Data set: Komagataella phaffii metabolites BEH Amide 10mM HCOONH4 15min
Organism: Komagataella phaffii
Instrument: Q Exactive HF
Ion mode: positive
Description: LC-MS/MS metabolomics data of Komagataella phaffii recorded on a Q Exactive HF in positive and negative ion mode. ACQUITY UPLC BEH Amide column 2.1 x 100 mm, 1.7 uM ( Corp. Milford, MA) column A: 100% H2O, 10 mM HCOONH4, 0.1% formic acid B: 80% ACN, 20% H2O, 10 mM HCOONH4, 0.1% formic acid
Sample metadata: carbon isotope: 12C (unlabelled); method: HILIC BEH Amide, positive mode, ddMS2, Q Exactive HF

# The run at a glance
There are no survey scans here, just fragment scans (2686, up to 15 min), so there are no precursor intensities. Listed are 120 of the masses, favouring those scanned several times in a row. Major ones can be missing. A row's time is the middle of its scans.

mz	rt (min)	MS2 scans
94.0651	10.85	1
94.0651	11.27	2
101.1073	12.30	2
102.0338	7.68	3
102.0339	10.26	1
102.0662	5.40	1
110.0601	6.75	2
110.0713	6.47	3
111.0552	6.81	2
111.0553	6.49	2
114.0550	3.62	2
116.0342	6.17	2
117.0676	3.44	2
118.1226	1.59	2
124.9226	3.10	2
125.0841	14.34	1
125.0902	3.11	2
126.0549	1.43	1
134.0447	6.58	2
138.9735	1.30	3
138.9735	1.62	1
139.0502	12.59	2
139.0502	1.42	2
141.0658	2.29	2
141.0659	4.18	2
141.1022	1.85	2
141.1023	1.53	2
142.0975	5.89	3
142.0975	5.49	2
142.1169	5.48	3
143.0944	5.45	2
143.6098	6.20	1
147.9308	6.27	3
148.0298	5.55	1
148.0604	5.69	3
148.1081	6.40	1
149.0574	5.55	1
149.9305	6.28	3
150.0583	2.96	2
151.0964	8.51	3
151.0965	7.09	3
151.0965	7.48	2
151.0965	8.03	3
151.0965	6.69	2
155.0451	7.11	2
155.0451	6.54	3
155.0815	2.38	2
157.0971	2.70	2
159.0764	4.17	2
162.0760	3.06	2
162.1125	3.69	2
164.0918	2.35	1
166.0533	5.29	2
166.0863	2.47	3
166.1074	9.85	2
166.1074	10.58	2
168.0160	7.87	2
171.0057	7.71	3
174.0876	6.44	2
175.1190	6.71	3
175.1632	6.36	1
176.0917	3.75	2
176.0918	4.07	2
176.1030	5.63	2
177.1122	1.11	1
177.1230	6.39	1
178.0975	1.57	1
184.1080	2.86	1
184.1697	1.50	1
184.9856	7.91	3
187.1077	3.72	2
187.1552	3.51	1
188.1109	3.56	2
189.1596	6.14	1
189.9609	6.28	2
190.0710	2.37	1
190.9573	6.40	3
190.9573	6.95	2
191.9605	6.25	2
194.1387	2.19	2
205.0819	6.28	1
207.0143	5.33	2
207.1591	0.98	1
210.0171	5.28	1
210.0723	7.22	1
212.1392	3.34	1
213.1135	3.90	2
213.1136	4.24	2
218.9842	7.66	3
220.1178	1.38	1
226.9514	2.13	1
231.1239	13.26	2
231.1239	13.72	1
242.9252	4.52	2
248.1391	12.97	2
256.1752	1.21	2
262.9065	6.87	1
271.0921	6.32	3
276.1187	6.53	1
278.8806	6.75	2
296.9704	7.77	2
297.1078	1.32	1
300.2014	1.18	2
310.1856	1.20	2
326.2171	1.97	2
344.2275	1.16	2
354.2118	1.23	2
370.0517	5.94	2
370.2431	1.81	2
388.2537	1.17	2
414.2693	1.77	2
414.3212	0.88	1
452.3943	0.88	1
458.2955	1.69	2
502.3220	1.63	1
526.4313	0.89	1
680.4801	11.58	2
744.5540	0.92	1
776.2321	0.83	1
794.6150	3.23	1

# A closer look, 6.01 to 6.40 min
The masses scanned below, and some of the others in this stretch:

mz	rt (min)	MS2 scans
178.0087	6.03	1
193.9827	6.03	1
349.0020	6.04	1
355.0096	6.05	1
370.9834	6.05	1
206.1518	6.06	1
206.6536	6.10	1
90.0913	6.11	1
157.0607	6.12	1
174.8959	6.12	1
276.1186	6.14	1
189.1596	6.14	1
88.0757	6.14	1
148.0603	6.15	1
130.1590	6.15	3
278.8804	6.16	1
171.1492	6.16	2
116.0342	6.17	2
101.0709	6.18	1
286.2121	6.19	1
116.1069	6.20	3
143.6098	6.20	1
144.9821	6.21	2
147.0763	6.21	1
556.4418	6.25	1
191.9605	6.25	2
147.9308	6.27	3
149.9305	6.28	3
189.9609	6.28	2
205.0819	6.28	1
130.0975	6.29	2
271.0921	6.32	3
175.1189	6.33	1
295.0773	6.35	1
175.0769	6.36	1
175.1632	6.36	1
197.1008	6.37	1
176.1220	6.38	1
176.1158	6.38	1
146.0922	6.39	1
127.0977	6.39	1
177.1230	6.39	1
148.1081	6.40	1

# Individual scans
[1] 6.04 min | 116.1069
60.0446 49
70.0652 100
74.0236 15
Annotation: Assigned ions: 70.0652 C4H8N+, 60.0446 C2H6NO+. Composition C6H14NO+; not identified further. Confidence 1.00.

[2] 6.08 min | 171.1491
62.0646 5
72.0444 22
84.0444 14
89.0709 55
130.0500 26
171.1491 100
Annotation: Peaks explained: 89.0709 C3H9N2O+, 84.0444 C4H6NO+, 72.0444 C3H6NO+. Ion C9H19N2O+, likely [M+H]+ of C9H18N2O; structure open. Confidence 0.94.

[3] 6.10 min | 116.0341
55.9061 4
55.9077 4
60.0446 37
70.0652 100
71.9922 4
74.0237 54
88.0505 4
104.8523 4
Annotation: Losses from the precursor: C2H2O to 74.0237. Composition C4H6NO3+; not identified further. May be an in-source fragment.

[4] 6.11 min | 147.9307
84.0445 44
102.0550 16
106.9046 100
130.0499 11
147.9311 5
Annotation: Unknown.

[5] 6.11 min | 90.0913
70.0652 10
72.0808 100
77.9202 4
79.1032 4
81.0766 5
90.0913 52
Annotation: Losses from the precursor: H2O to 72.0808. [M+H]+ of C4H11NO, probably Dimethylethanolamine, CN(C)CCO. Confidence 0.80. Class: Organonitrogen compounds.
Ranked candidates for C4H11NO [M+H]+: Dimethylethanolamine, CN(C)CCO 80% | not listed 20%

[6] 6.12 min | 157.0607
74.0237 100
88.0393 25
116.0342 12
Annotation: Fragment formulas: 116.0342 C4H6NO3+, 88.0393 C3H6NO2+, 74.0237 C2H4NO2+. Ion C6H9N2O3+, likely [M+H]+ of C6H8N2O3; structure open. Confidence 0.92. Class: Carboxylic acids and derivatives.

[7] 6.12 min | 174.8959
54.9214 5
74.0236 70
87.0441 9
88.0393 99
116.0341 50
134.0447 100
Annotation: No annotation.

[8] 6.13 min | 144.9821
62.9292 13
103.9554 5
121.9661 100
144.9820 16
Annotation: Likely inorganic or metal-containing ion. Confidence 0.80.

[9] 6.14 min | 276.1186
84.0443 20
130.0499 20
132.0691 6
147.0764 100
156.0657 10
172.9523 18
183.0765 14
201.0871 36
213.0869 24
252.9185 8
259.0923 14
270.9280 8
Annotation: Fragments: 213.0869 C9H13N2O4+, 201.0871 C8H13N2O4+, 147.0764 C5H11N2O3+. Composition C10H18N3O6+; not identified further. Confidence 1.00. Class: Carboxylic acids and derivatives.

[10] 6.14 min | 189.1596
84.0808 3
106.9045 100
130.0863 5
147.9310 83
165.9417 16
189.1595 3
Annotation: Best ion formula, uncertain: C9H21N2O2+. Another ion of the same compound would help confirm this. Much of the strong signal is not assigned to this ion.

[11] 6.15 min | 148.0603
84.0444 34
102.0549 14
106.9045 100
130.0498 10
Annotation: Losses from the precursor: CH2O2 to 102.0549, CH2O2 + H2O to 84.0444. Fragments: 130.0498 C5H8NO3+, 102.0549 C4H8NO2+, 84.0444 C4H6NO+. Composition C5H10NO4+; not identified further. Much of the strong signal is not assigned to this ion.

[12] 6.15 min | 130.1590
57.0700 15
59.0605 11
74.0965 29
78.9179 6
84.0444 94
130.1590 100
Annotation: Losses from the precursor: C4H8 to 74.0965. Assigned ions: 74.0965 C4H12N+, 57.0700 C4H9+. Composition C8H20N+; not identified further.

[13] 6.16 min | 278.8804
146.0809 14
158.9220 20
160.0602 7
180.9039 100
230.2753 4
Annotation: Likely inorganic or metal-containing ion. Confidence 0.65.

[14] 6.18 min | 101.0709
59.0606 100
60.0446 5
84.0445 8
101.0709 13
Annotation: Losses from the precursor: C2H2O to 59.0606. Best ion formula, uncertain: C4H9N2O+. This spectrum alone may not be enough to confirm it. Confidence 0.67.

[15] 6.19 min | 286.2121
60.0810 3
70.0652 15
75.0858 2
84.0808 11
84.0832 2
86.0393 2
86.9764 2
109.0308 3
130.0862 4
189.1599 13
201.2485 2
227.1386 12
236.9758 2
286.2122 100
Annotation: Losses from the precursor: C3H9N to 227.1386. Assigned product ions: 227.1386 C11H19N2O3+, 189.1599 C9H21N2O2+, 70.0652 C4H8N+. Ion C14H28N3O3+, likely [M]+ of C14H28N3O3; structure open. Confidence 0.89. Class: Carboxylic acids and derivatives.
Ranked candidates for C14H28N3O3 [M]+: C[N+](C)(C)CCCCC(NC(=O)C1CCCN1)C(=O)O (in silico) 20% | not listed 80%

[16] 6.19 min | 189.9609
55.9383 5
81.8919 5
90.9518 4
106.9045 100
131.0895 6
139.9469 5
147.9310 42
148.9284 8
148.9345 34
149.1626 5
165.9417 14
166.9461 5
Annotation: Likely inorganic or metal-containing ion. Confidence 0.80.

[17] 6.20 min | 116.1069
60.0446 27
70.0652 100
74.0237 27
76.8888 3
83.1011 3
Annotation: Assigned ions: 70.0652 C4H8N+, 60.0446 C2H6NO+. Composition C6H14NO+; not identified further. Confidence 0.99.

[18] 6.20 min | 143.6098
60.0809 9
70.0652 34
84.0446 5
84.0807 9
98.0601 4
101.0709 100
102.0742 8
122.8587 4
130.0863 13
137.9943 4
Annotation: Unassigned.

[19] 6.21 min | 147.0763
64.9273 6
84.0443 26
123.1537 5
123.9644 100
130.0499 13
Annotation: Losses from the precursor: NH3 to 130.0499. Composition C5H11N2O3+; not identified further. Much of the strong signal is not assigned to this ion.

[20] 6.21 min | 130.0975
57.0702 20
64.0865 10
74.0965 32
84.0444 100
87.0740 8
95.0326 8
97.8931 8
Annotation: Assigned ions: 84.0444 C4H6NO+, 74.0965 C4H12N+. Ion C5H12N3O+, likely [M+H]+ of C5H11N3O; structure open. Confidence 0.72.

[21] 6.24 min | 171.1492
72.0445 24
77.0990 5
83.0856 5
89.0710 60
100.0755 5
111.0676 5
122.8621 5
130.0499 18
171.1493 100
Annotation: Fragments: 100.0755 C5H10NO+, 89.0710 C3H9N2O+, 72.0445 C3H6NO+. Tentatively 3-Cyclohexyl-1,1-dimethylurea, CN(C)C(=O)NC1CCCCC1 or a related isomer (C9H18N2O, [M+H]+). Confidence 0.55.
Ranked candidates for C9H18N2O [M+H]+: 3-Cyclohexyl-1,1-dimethylurea, CN(C)C(=O)NC1CCCCC1 32% | not listed 68%

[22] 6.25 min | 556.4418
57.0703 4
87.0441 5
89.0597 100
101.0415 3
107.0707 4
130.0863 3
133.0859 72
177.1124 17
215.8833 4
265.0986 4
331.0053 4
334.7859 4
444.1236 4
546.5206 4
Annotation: Fragments: 177.1124 C8H17O4+, 133.0859 C6H13O3+, 89.0597 C4H9O2+, 87.0441 C4H7O2+. Tentatively Octaethylene glycol monododecyl ether, CCCCCCCCCCCCOCCOCCOCCOCCOCCOCCOCCOCCO or a related isomer (C28H58O9, [M+NH4]+). Confidence 0.52. Class: Organooxygen compounds.
Ranked candidates for C28H58O9 [M+NH4]+: Octaethylene glycol monododecyl ether, CCCCCCCCCCCCOCCOCCOCCOCCOCCOCCOCCOCCO 41% | not listed 59%

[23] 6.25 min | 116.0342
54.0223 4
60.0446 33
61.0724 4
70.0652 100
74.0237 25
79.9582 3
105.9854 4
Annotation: Losses from the precursor: C2H2O to 74.0237. Low-mass fragments fit 74.0237 C2H4NO2+, 60.0446 C2H6NO+.

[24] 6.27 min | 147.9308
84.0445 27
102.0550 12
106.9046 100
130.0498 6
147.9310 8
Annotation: Not annotated.

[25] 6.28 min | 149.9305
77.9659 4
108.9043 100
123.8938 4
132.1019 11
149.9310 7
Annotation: Likely inorganic or metal-containing ion. Confidence 0.65.

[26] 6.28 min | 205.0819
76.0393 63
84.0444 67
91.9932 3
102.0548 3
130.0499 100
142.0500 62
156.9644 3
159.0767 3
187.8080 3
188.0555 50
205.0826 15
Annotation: Neutral losses: C2H5NO2 (glycine) to 130.0499. [M+H]+, C7H12N2O5, NC(CCC(=O)NCC(=O)O)C(=O)O, Glutamylglycine [level 2]. Belongs to Organic acids and derivatives > Carboxylic acids and derivatives.

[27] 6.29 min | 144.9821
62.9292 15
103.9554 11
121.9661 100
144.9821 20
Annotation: Likely inorganic or metal-containing ion. Confidence 0.80.

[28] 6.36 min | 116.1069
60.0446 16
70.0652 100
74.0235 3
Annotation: Fragments: 70.0652 C4H8N+, 60.0446 C2H6NO+. Composition C6H14NO+; not identified further. Confidence 1.00.

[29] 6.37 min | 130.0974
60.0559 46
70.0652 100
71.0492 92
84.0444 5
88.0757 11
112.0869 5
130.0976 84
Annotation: Assigned ions: 71.0492 C4H7O+, 70.0652 C4H8N+. Composition C5H12N3O+; not identified further. May be an in-source fragment. Confidence 1.00.

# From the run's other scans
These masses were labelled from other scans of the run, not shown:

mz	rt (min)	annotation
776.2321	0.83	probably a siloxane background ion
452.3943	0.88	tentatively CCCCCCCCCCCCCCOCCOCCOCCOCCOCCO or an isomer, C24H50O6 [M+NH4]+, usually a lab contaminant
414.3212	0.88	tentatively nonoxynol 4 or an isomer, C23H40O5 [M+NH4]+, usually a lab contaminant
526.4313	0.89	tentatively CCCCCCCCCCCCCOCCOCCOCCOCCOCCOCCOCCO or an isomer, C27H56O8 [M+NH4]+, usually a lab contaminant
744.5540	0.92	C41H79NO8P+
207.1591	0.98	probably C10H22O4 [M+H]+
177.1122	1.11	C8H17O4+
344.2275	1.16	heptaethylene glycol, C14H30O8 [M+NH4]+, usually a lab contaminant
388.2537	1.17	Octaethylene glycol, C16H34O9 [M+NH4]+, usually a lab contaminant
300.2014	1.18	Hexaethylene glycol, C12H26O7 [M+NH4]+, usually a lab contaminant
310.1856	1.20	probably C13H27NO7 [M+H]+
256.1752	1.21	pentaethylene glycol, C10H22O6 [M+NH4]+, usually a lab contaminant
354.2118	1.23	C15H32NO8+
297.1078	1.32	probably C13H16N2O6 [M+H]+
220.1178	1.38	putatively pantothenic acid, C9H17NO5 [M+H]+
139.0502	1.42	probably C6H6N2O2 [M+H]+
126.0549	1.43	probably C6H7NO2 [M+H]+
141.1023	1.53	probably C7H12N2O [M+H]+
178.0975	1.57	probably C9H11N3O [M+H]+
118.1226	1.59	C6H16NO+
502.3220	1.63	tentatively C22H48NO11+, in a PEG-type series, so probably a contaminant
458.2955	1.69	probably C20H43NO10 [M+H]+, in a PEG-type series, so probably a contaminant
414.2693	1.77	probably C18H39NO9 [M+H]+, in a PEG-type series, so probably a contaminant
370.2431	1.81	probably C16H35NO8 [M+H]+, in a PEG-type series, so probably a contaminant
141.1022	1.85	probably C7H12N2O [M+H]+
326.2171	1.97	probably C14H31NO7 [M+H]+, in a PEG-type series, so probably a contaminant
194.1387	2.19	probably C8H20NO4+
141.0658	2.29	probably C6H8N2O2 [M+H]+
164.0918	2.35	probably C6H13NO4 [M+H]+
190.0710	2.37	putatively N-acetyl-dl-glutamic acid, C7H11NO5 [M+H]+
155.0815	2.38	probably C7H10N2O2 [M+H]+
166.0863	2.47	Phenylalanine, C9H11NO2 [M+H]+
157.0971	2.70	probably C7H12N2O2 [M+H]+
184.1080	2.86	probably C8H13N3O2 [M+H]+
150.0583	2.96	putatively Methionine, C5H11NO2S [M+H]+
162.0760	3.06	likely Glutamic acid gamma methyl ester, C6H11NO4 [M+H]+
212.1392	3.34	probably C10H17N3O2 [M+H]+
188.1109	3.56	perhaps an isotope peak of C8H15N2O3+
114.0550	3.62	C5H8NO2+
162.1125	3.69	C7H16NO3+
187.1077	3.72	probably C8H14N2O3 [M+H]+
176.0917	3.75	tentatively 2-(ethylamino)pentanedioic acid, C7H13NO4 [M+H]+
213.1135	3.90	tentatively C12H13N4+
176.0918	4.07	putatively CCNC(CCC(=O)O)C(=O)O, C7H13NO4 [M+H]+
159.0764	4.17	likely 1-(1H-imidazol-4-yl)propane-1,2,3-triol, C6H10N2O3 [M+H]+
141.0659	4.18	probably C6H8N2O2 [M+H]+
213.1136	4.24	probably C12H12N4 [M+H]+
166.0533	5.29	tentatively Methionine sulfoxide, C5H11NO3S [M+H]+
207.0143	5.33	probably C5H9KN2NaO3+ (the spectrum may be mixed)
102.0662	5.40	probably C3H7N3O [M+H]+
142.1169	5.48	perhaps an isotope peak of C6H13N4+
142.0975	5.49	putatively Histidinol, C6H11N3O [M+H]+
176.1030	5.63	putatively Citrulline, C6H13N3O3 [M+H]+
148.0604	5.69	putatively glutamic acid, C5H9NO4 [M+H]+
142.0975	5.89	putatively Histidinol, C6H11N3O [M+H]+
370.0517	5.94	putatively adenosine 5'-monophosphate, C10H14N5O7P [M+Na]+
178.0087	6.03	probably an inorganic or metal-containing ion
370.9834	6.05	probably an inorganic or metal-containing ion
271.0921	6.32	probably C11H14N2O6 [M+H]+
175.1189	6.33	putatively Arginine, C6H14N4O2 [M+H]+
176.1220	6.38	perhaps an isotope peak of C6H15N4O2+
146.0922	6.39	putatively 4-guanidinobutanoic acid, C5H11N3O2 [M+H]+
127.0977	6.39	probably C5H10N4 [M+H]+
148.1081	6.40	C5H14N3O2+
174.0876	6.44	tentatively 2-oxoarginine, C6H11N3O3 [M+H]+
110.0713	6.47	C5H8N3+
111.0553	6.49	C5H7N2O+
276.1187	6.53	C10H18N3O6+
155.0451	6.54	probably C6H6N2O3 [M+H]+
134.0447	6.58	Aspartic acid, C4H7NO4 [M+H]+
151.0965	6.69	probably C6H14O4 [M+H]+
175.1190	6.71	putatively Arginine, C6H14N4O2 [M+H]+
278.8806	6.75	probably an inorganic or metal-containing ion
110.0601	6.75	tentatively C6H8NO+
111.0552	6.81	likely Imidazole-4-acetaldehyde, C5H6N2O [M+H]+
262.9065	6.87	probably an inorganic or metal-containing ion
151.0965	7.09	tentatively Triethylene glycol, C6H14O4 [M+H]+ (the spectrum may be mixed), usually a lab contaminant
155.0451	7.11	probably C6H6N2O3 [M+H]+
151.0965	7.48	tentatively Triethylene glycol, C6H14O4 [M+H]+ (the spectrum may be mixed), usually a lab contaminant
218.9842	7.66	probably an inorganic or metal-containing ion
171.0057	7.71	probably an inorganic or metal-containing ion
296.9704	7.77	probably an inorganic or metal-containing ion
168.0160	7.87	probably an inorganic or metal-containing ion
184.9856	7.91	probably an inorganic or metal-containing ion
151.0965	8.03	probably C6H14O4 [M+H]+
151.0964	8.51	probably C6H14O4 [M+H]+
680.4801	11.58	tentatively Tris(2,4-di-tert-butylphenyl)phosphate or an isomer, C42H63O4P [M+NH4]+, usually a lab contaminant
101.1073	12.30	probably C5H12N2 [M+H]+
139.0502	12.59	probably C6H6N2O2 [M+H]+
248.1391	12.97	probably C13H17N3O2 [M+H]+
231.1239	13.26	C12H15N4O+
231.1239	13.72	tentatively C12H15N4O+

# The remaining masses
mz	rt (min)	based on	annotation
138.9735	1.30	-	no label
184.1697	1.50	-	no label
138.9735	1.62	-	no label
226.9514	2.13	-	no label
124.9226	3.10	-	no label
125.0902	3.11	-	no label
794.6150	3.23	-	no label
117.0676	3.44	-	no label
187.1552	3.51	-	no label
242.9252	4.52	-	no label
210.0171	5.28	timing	probably [M+2Na-H]+ of the molecule that gives 166.0533 (tentatively Methionine sulfoxide)
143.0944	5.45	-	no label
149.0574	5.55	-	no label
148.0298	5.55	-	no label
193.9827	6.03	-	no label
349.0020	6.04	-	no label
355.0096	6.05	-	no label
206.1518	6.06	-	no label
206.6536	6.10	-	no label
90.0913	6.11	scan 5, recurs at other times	likely Dimethylethanolamine, C4H11NO [M+H]+ (perhaps background, or a peak's tail)
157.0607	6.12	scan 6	probably C6H8N2O3 [M+H]+
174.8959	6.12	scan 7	no label
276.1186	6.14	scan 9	C10H18N3O6+
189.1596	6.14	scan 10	tentatively C9H21N2O2+ (the spectrum may be mixed)
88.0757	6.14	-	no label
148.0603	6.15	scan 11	probably C5H10NO4+ (the spectrum may be mixed)
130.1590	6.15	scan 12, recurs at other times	probably C8H20N+ (perhaps background, or a peak's tail)
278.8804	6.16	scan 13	probably an inorganic or metal-containing ion
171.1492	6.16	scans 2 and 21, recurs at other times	tentatively 3-Cyclohexyl-1,1-dimethylurea or an isomer, C9H18N2O [M+H]+ (perhaps background, or a peak's tail)
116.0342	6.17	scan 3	probably C4H6NO3+
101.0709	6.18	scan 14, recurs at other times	tentatively C4H9N2O+ (perhaps background, or a peak's tail)
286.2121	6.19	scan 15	probably C14H28N3O3 [M]+
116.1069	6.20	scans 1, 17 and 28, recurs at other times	C6H14NO+ (perhaps background, or a peak's tail)
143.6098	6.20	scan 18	no label
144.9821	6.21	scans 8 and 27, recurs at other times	probably an inorganic or metal-containing ion (perhaps background, or a peak's tail)
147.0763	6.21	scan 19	probably C5H11N2O3+ (the spectrum may be mixed)
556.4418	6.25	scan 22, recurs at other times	tentatively Octaethylene glycol monododecyl ether or an isomer, C28H58O9 [M+NH4]+, usually a lab contaminant (perhaps background, or a peak's tail)
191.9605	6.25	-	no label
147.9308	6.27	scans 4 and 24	no label
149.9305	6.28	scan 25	probably an inorganic or metal-containing ion
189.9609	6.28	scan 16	probably an inorganic or metal-containing ion
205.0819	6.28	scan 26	putatively Glutamylglycine, C7H12N2O5 [M+H]+
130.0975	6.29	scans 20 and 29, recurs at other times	probably C5H11N3O [M+H]+ (perhaps background, or a peak's tail)
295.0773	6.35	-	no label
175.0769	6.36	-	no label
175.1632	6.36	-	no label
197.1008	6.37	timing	probably [M+Na]+ of the molecule that gives 175.1189 (putatively Arginine)
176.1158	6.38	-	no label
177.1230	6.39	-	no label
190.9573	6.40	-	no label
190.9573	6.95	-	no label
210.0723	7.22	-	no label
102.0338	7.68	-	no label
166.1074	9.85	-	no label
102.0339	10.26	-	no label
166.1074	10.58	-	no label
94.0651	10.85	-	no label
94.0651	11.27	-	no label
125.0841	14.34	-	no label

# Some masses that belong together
- At 5.29 min, 2 masses probably come from one molecule, tentatively Methionine sulfoxide (C5H11NO3S): 166.0533 [M+H]+ and 210.0171 [M+2Na-H]+.
- At 6.33 min, 2 masses probably come from one molecule, putatively Arginine (C6H14N4O2): 175.1189 [M+H]+ and 197.1008 [M+Na]+.